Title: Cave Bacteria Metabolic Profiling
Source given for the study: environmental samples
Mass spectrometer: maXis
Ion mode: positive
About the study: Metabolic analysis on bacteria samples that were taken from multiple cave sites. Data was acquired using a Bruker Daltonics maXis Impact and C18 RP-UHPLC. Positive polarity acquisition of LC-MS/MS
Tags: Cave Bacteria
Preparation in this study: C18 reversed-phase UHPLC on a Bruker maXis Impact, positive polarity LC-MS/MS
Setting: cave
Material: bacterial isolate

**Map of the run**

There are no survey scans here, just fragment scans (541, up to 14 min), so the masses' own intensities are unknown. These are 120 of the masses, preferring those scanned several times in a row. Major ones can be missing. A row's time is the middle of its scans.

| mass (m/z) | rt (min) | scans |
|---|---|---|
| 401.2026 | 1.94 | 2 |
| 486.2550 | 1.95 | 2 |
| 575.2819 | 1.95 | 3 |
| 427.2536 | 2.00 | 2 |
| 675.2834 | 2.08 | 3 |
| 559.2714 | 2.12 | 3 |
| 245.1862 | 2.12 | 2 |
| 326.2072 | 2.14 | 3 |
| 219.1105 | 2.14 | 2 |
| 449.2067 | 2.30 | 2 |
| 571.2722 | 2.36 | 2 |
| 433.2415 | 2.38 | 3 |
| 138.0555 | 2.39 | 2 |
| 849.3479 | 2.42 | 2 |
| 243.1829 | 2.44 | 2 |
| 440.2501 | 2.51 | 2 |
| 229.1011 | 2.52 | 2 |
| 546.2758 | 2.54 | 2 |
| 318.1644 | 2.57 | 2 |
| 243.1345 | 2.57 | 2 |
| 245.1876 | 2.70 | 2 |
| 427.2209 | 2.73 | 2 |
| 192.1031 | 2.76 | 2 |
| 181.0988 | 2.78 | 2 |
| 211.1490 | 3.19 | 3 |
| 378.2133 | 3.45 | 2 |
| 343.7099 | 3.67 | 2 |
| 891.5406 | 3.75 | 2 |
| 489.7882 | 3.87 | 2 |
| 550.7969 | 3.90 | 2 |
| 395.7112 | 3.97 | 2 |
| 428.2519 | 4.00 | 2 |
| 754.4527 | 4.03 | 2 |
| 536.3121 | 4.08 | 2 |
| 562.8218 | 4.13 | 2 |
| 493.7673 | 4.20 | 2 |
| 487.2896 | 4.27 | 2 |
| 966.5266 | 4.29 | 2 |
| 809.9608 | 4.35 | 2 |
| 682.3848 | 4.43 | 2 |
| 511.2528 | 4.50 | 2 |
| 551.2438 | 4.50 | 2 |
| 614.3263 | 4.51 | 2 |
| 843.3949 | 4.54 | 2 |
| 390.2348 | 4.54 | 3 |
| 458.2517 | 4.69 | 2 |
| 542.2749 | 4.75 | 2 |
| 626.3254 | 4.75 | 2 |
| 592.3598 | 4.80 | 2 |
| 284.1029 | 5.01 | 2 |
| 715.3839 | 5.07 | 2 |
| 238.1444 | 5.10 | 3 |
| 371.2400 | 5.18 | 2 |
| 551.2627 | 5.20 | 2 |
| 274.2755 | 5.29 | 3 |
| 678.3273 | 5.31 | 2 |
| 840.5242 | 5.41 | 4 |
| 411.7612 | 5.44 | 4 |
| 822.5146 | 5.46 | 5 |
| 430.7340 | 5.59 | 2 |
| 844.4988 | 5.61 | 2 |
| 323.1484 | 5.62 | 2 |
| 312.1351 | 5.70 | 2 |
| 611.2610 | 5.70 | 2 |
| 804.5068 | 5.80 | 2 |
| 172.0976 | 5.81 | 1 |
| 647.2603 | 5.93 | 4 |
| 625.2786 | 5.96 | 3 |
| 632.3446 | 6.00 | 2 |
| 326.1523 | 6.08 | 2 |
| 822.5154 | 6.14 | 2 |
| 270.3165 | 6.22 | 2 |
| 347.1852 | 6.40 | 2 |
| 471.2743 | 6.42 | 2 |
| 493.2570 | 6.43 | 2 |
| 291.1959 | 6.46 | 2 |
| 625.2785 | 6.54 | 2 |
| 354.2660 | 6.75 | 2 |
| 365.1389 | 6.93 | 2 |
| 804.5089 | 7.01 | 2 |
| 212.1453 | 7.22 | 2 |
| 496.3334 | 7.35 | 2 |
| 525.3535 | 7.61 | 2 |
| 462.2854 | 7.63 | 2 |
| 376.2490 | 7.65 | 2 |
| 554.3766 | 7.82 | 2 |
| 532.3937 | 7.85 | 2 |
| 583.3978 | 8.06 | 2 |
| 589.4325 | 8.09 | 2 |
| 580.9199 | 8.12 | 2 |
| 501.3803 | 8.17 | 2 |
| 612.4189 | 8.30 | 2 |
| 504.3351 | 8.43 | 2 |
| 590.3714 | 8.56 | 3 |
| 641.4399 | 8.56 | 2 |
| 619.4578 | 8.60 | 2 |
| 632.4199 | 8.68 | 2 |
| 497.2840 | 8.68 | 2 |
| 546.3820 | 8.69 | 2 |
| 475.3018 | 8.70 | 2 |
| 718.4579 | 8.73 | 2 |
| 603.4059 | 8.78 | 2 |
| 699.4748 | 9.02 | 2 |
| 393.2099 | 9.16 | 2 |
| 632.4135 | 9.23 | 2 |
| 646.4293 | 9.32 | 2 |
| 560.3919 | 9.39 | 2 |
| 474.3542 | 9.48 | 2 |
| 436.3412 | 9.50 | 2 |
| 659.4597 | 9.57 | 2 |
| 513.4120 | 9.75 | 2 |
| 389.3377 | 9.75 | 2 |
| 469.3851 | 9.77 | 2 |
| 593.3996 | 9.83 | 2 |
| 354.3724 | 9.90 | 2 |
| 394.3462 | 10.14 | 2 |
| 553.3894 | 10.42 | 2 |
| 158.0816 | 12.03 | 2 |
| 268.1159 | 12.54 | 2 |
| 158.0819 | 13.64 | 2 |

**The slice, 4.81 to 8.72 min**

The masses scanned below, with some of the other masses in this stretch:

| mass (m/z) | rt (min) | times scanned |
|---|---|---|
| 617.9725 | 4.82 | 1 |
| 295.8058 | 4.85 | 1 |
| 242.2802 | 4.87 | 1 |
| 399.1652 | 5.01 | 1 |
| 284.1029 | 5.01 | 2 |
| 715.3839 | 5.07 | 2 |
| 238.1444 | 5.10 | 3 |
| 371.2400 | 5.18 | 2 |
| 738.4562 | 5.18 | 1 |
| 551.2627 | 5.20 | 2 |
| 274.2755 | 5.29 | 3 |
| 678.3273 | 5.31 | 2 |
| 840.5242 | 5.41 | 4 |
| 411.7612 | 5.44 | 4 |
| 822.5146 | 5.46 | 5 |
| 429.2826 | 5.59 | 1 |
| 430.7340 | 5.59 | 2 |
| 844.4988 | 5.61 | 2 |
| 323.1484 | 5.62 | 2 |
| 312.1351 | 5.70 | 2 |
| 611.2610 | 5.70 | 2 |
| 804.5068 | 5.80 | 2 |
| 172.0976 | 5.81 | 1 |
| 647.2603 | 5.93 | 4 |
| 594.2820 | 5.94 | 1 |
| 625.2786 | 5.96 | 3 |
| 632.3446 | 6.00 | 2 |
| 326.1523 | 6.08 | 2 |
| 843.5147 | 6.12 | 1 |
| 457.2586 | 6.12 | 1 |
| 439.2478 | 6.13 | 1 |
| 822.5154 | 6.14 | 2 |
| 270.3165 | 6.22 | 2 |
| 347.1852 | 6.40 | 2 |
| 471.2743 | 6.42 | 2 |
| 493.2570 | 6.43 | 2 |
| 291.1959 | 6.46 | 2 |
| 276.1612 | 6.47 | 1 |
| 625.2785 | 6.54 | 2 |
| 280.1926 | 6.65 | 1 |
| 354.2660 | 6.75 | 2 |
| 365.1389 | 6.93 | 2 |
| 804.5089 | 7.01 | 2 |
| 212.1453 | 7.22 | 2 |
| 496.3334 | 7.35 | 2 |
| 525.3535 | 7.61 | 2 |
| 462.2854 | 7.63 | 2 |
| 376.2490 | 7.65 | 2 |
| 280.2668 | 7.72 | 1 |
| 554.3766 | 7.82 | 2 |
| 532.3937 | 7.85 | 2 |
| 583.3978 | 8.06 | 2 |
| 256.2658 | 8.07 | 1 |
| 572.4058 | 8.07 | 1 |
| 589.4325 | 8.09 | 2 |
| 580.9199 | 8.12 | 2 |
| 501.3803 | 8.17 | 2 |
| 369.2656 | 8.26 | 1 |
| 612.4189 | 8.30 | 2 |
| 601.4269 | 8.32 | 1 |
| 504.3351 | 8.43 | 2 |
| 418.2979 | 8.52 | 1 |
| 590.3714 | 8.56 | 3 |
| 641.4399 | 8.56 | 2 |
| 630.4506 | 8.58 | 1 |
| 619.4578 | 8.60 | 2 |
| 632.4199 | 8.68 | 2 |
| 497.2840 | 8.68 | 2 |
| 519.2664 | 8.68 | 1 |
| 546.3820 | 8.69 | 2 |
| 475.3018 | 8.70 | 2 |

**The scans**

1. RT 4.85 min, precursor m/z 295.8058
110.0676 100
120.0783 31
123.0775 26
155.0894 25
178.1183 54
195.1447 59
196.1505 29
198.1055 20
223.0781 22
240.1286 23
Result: Formula: undetermined. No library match.

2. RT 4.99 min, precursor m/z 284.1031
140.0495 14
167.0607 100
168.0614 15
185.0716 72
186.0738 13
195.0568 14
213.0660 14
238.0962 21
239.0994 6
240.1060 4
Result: Peaks explained: 238.0962 C14H12N3O+, 185.0716 C11H9N2O+, 167.0607 C11H7N2+, 140.0495 C10H6N+. Ion C15H14N3O3+, likely [M+H]+ of C15H13N3O3; structure open. (p = 0.97). Likely class: Indoles and derivatives.
Possible structures for C15H13N3O3 [M+H]+ (probability):
2-(9H-pyrido[3,4-b]indole-3-carbonylamino)propanoic acid, CC(NC(=O)c1cc2c(cn1)[nH]c1ccccc12)C(=O)O 0.51
CC(NC(=O)c1nccc2c1[nH]c1ccccc12)C(=O)O (in silico) 0.08
none of these 0.41

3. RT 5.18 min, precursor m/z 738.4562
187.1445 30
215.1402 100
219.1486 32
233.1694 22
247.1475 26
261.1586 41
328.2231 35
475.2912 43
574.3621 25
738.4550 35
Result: Candidate ion formulas, none certain: C35H68N3O11S+, score 0.10. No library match.

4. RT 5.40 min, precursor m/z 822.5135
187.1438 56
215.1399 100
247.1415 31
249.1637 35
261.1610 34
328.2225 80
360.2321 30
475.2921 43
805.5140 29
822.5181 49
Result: Fragment formulas: 249.1637 C19H21+, 215.1399 C10H19N2O3+, 187.1438 C9H19N2O2+. Ion C44H68N7O8+, likely [M+H]+ of C44H67N7O8; structure open. (p = 0.91) Likely class: Carboxylic acids and derivatives.

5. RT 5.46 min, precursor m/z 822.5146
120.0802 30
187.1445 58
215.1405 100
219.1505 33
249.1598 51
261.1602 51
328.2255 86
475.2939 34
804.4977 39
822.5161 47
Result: Ion C44H68N7O8+, likely [M+H]+ of C44H67N7O8; structure open. (p = 0.91) Likely class: Carboxylic acids and derivatives.

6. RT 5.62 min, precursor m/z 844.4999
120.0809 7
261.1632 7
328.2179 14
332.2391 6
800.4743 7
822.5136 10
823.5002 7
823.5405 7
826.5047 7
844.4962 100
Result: Ion C44H67N7NaO8+, likely [M+Na]+ of C44H67N7O8; structure open. Another ion of the same compound would help confirm this. (p = 0.75)

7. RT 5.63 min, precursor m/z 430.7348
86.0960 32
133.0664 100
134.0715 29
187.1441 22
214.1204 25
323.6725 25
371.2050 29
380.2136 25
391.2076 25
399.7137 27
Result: Small ions: 86.0960 C5H12N+. Formula: undetermined. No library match.

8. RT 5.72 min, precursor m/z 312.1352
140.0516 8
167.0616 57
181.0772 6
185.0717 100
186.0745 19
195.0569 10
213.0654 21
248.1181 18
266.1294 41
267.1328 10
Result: Precursor loses CH2O2 to 266.1294, CH2O2 + H2O to 248.1181. Fragments: 266.1294 C16H16N3O+, 248.1181 C16H14N3+, 213.0654 C12H9N2O2+, 195.0569 C12H7N2O+, 185.0717 C11H9N2O+, 167.0616 C11H7N2+. Tentatively CC(C)C(NC(=O)c1cc2c(cn1)[nH]c1ccccc12)C(=O)O (C17H17N3O3, [M+H]+). (p = 0.57).
Possible structures for C17H17N3O3 [M+H]+ (probability):
CC(C)C(NC(=O)c1cc2c(cn1)[nH]c1ccccc12)C(=O)O 0.57
CC(C)C(NC(=O)c1nccc2c1[nH]c1ccccc12)C(=O)O (in silico) 0.05
none of these 0.38

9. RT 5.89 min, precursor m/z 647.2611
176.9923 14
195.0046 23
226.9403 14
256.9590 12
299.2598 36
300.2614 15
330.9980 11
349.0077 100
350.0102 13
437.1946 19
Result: Ion C24H50NaO14P2+, likely [M+Na]+ of C24H50O14P2; structure open. This scan alone may not settle the call. (p = 0.75).
Possible structures for C24H50O14P2 [M+Na]+ (probability):
CCC(C)CCCCCCCCCCC(=O)OCC(O)COP(=O)(O)OCC(O)COP(=O)(O)OCC(O)CO (in silico) 0.10
CCCCCCCCCCCCCCC(=O)OCC(O)COP(=O)(O)OCC(O)COP(=O)(O)OCC(O)CO (in silico) 0.03
none of these 0.87

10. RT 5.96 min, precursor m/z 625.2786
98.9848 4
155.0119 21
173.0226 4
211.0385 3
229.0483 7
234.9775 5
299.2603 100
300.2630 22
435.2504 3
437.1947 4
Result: Appears at about the same time as scan 9, and together they fit one molecule, C24H50O14P2, as [M+Na]+ there and [M+H]+ here. That would make the ion C24H51O14P2+.
Possible structures for C24H50O14P2 [M+H]+ (probability):
CCC(C)CCCCCCCCCCC(=O)OCC(O)COP(=O)(O)OCC(O)COP(=O)(O)OCC(O)CO (in silico) 0.09
CCCCCCCCCCCCCCC(=O)OCC(O)COP(=O)(O)OCC(O)COP(=O)(O)OCC(O)CO (in silico) 0.05
CC(C)CCCCCCCCCCCC(=O)OCC(O)COP(=O)(O)OCC(O)COP(=O)(O)OCC(O)CO (in silico) 0.04
none of these 0.82

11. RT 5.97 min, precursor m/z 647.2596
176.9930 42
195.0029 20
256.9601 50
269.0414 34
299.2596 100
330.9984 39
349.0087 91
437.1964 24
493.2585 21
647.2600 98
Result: Ion C24H50NaO14P2+, likely [M+Na]+ of C24H50O14P2; structure open. (p = 0.77).
Possible structures for C24H50O14P2 [M+Na]+ (probability):
CCC(C)CCCCCCCCCCC(=O)OCC(O)COP(=O)(O)OCC(O)COP(=O)(O)OCC(O)CO (in silico) 0.07
CCCCCCCCCCCCCCC(=O)OCC(O)COP(=O)(O)OCC(O)COP(=O)(O)OCC(O)CO (in silico) 0.03
none of these 0.90

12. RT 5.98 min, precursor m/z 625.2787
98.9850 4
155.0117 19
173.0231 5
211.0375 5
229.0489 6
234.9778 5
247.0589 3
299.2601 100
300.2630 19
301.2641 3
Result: Appears at about the same time as scan 9, and the two masses fit one molecule, C24H50O14P2, as [M+Na]+ there and [M+H]+ here. The ion is then C24H51O14P2+.

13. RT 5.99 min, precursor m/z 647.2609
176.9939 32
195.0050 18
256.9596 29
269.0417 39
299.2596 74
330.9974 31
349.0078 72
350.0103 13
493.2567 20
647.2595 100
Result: Ion C24H50NaO14P2+, likely [M+Na]+ of C24H50O14P2; structure open. (p = 0.78).
Possible structures for C24H50O14P2 [M+Na]+ (probability):
CCC(C)CCCCCCCCCCC(=O)OCC(O)COP(=O)(O)OCC(O)COP(=O)(O)OCC(O)CO (in silico) 0.07
CCCCCCCCCCCCCCC(=O)OCC(O)COP(=O)(O)OCC(O)COP(=O)(O)OCC(O)CO (in silico) 0.03
none of these 0.90

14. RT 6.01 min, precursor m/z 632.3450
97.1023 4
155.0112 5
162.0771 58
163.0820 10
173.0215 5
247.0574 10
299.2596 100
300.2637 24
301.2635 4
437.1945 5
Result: Assigned product ions: 299.2596 C18H35O3+, 162.0771 C6H12NO4+, 97.1023 C7H13+. Ion C27H55NO13P+, likely [M+H]+ of C27H54NO13P; structure open. (p = 0.94)

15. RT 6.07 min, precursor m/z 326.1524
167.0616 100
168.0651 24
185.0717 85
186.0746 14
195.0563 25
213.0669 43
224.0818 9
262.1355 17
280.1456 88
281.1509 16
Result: Precursor loses CH2O2 to 280.1456, CH2O2 + H2O to 262.1355. Ion C18H20N3O3+, likely [M+H]+ of C18H19N3O3; structure open. This scan alone may not settle the call. (p = 0.82)

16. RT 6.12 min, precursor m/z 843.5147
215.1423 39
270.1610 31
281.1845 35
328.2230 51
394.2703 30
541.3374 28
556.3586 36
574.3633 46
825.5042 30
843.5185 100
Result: Precursor loses H2O to 825.5042. Formula: undetermined. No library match.

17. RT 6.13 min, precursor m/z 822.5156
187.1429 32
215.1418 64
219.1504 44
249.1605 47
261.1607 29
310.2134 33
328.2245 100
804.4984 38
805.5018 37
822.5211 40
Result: Ion C44H68N7O8+, likely [M+H]+ of C44H67N7O8; structure open. (p = 0.88) Likely class: Carboxylic acids and derivatives. This scan alone may not settle the call.

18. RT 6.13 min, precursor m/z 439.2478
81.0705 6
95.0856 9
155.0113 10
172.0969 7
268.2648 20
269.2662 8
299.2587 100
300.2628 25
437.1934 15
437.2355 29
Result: A weak lead: LPG 14:0, C20H41O9P, [M+H-H2O]+. This scan alone may not settle the call. (p = 0.62)

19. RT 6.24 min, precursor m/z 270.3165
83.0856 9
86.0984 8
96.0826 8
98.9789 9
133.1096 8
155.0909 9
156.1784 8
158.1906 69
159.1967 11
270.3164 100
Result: Fragment formulas: 158.1906 C10H24N+, 83.0856 C6H11+. Ion formula probably C18H40N+. (p = 0.80). Likely class: Organonitrogen compounds.
Possible structures (probability):
N,N-dimethylhexadecan-1-amine, CCCCCCCCCCCCCCCCN(C)C as [M+H]+ 0.06
Dimethyldioctylammonium, CCCCCCCC[N+](C)(C)CCCCCCCC as [M]+ 0.05
none of these 0.89

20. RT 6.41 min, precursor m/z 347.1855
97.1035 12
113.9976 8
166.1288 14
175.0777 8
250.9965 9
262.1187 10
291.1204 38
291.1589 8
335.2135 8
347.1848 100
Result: Precursor loses C4H8 to 291.1204. Ion formula probably C18H28NaO5+. Another ion of the same compound would help confirm this.

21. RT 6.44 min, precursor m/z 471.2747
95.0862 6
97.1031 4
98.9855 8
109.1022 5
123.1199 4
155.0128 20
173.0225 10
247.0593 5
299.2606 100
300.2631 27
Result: Assigned ions: 299.2606 C18H35O3+, 109.1022 C8H13+, 98.9855 H4O4P+, 95.0862 C7H11+. A weak lead: LPG 15:0, C21H43O9P, [M+H]+. (p = 0.61)

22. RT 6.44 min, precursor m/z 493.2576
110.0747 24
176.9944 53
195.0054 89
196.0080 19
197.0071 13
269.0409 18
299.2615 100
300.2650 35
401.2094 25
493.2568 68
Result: Appears at about the same time as scan 21, and the two masses fit one molecule, C21H43O9P, as [M+H]+ there and [M+Na]+ here. A weak lead: LPG 15:0, C21H43O9P, [M+Na]+. This scan alone may not settle the call. (p = 0.67)

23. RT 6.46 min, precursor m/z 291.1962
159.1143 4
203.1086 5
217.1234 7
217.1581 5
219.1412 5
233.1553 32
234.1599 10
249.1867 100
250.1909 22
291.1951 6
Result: Assigned product ions: 249.1867 C16H25O2+, 233.1553 C15H21O2+, 217.1581 C15H21O+, 217.1234 C14H17O2+, 203.1086 C13H15O2+. Ion formula C18H27O3+; adduct and structure open. (p = 1.00).
Possible structures (probability):
COC(=O)CC(O)c1cc(C(C)(C)C)c(O)c(C(C)(C)C)c1 as [M+H-H2O]+ 0.08
1-(3,5-ditert-butyl-4-hydroxyphenyl)butane-1,3-dione, CC(=O)CC(=O)c1cc(C(C)(C)C)c(O)c(C(C)(C)C)c1 as [M+H]+ 0.05
none of these 0.87

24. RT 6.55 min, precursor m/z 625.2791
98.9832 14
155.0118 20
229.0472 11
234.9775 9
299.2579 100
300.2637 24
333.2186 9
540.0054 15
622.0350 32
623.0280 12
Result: Ion C24H51O14P2+, likely [M+H]+ of C24H50O14P2; structure open. This scan alone may not settle the call. (p = 0.72)

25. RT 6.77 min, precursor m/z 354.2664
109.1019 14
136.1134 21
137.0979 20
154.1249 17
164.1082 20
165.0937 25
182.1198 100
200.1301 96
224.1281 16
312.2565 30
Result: Assigned product ions: 312.2565 C18H34NO3+, 200.1301 C10H18NO3+, 182.1198 C10H16NO2+, 136.1134 C9H14N+. Ion formula C20H36NO4+; adduct and structure open. (p = 1.00)

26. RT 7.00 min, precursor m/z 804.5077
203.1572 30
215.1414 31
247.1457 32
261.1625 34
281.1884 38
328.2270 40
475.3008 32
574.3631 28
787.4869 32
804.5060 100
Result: Precursor loses NH3 to 787.4869. Formula: undetermined. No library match.

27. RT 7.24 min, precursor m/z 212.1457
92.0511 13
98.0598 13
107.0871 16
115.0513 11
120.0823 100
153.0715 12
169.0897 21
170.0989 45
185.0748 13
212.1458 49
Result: Precursor loses C3H6 to 170.0989, C3H9N to 153.0715. Ion C15H18N+, likely [M+H]+ of C15H17N; structure open. This scan alone may not settle the call. (p = 0.78)

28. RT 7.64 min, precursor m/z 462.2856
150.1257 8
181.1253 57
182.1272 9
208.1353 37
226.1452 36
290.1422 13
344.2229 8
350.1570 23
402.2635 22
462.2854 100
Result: Precursor loses C2H4O2 to 402.2635. Formula: undetermined. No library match.

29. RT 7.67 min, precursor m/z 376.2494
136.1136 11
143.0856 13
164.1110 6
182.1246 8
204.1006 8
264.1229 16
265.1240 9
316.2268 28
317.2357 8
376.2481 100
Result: Precursor loses C2H4O2 to 316.2268. Fragment formulas: 316.2268 C20H30NO2+, 264.1229 C14H18NO4+, 204.1006 C12H14NO2+, 143.0856 C11H11+, 136.1136 C9H14N+. Ion formula probably C22H34NO4+. (p = 0.52)

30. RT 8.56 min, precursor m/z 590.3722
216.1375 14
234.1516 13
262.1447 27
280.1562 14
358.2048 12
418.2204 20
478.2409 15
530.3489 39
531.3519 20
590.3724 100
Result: Precursor loses C2H4O2 to 530.3489. Candidate ion formulas, none certain: C33H52NO8+, score 0.12. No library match.

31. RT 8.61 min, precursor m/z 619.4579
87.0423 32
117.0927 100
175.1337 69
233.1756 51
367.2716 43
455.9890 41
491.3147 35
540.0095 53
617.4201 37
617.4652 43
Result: Small ions: 117.0927 C6H13O2+, 87.0423 C4H7O2+. Formula: undetermined. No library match.

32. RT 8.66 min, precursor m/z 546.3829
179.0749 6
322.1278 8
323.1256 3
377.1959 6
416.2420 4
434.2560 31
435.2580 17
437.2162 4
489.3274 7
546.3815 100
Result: Candidate ion formulas, none certain: C32H52NO6+, score 0.10. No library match.

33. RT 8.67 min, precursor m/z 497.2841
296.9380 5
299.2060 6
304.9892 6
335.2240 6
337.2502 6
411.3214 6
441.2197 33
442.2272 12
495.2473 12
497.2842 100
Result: Precursor loses C4H8 to 441.2197. Ion formula probably C28H43NaO4P+. Another ion of the same compound would help confirm this.

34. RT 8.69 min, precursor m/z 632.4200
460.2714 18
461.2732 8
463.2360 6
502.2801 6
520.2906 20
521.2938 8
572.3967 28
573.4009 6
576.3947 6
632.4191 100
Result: Precursor loses C2H4O2 to 572.3967. Ion formula probably C34H59NNaO8+. This scan alone may not settle the call. (p = 0.71)

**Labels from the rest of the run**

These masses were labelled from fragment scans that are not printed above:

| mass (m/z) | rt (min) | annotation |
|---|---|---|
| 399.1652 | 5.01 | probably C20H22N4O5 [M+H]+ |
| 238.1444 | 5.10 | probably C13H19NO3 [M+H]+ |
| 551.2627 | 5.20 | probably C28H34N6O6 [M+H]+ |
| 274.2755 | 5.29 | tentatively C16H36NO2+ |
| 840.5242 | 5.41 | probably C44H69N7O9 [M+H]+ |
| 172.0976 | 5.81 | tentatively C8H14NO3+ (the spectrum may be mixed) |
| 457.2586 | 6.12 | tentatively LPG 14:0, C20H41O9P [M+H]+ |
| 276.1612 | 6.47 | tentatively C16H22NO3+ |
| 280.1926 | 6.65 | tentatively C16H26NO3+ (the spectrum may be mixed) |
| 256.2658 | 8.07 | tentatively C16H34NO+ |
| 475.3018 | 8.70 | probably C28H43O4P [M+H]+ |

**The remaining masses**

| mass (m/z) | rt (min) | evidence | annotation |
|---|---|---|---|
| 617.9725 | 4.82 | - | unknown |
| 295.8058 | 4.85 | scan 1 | unknown |
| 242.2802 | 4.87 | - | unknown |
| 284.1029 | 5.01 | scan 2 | probably C15H13N3O3 [M+H]+ |
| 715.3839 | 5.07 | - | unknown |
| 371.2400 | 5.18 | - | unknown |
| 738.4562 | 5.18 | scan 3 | unknown |
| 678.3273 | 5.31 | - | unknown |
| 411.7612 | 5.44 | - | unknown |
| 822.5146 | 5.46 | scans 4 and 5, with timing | probably [M+H-H2O]+ of the molecule that gives 840.5242 (C44H69N7O9) |
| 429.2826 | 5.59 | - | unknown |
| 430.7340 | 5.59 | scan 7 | unknown |
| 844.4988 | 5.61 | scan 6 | probably C44H67N7O8 [M+Na]+ |
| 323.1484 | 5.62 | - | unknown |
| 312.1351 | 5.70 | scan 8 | tentatively CC(C)C(NC(=O)c1cc2c(cn1)[nH]c1ccccc12)C(=O)O, C17H17N3O3 [M+H]+ |
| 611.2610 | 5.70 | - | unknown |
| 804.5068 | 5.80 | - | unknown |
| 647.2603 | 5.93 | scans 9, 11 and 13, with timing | probably [M+Na]+ of the molecule that gives 625.2786 (C24H50O14P2) |
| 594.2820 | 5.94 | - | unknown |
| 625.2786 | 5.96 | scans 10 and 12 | probably C24H50O14P2 [M+H]+ |
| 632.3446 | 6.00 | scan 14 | probably C27H54NO13P [M+H]+ |
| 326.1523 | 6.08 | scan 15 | probably C18H19N3O3 [M+H]+ |
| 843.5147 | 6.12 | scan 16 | unknown |
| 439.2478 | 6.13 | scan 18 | tentatively LPG 14:0, C20H41O9P [M+H-H2O]+ |
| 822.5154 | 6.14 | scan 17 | probably C44H67N7O8 [M+H]+ |
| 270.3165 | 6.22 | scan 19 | tentatively C18H40N+ |
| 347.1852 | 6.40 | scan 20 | tentatively C18H28NaO5+ |
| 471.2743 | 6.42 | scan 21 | tentatively LPG 15:0, C21H43O9P [M+H]+ |
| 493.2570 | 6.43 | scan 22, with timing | probably [M+Na]+ of the molecule that gives 471.2743 (tentatively LPG 15:0) |
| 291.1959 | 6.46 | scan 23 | C18H27O3+ |
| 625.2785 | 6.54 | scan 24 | probably C24H50O14P2 [M+H]+ |
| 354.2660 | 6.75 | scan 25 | C20H36NO4+ |
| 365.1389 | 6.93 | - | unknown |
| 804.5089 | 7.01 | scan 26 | unknown |
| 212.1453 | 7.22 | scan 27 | probably C15H17N [M+H]+ |
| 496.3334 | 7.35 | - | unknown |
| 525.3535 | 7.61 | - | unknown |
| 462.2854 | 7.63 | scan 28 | unknown |
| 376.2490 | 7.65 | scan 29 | tentatively C22H34NO4+ |
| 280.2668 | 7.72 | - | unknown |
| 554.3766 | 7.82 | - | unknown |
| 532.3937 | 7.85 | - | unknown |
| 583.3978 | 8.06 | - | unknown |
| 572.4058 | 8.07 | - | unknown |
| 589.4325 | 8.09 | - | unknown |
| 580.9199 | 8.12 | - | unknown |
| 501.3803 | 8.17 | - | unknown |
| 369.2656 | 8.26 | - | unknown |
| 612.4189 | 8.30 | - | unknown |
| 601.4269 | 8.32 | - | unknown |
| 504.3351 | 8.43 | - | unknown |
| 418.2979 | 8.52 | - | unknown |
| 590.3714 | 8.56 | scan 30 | unknown |
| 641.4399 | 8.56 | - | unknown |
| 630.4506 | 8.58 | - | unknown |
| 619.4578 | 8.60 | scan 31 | unknown |
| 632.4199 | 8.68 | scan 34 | tentatively C34H59NNaO8+ |
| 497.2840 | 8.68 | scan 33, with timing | probably [M+Na]+ of the molecule that gives 475.3018 (C28H43O4P) |
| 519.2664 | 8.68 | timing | probably [M+2Na-H]+ of the molecule that gives 475.3018 (C28H43O4P) |
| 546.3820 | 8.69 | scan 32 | unknown |

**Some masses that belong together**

- At 5.41 min, 2 masses probably come from one molecule, C44H69N7O9: 840.5242 [M+H]+ and 822.5146 [M+H-H2O]+.
- At 5.96 min, 2 masses probably come from one molecule, C24H50O14P2: 625.2786 [M+H]+ and 647.2603 [M+Na]+.
- At 6.42 min, 2 masses probably come from one molecule, tentatively LPG 15:0 (C21H43O9P): 471.2743 [M+H]+ and 493.2570 [M+Na]+.
- At 8.70 min, 3 masses probably come from one molecule, C28H43O4P: 475.3018 [M+H]+, 497.2840 [M+Na]+ and 519.2664 [M+2Na-H]+.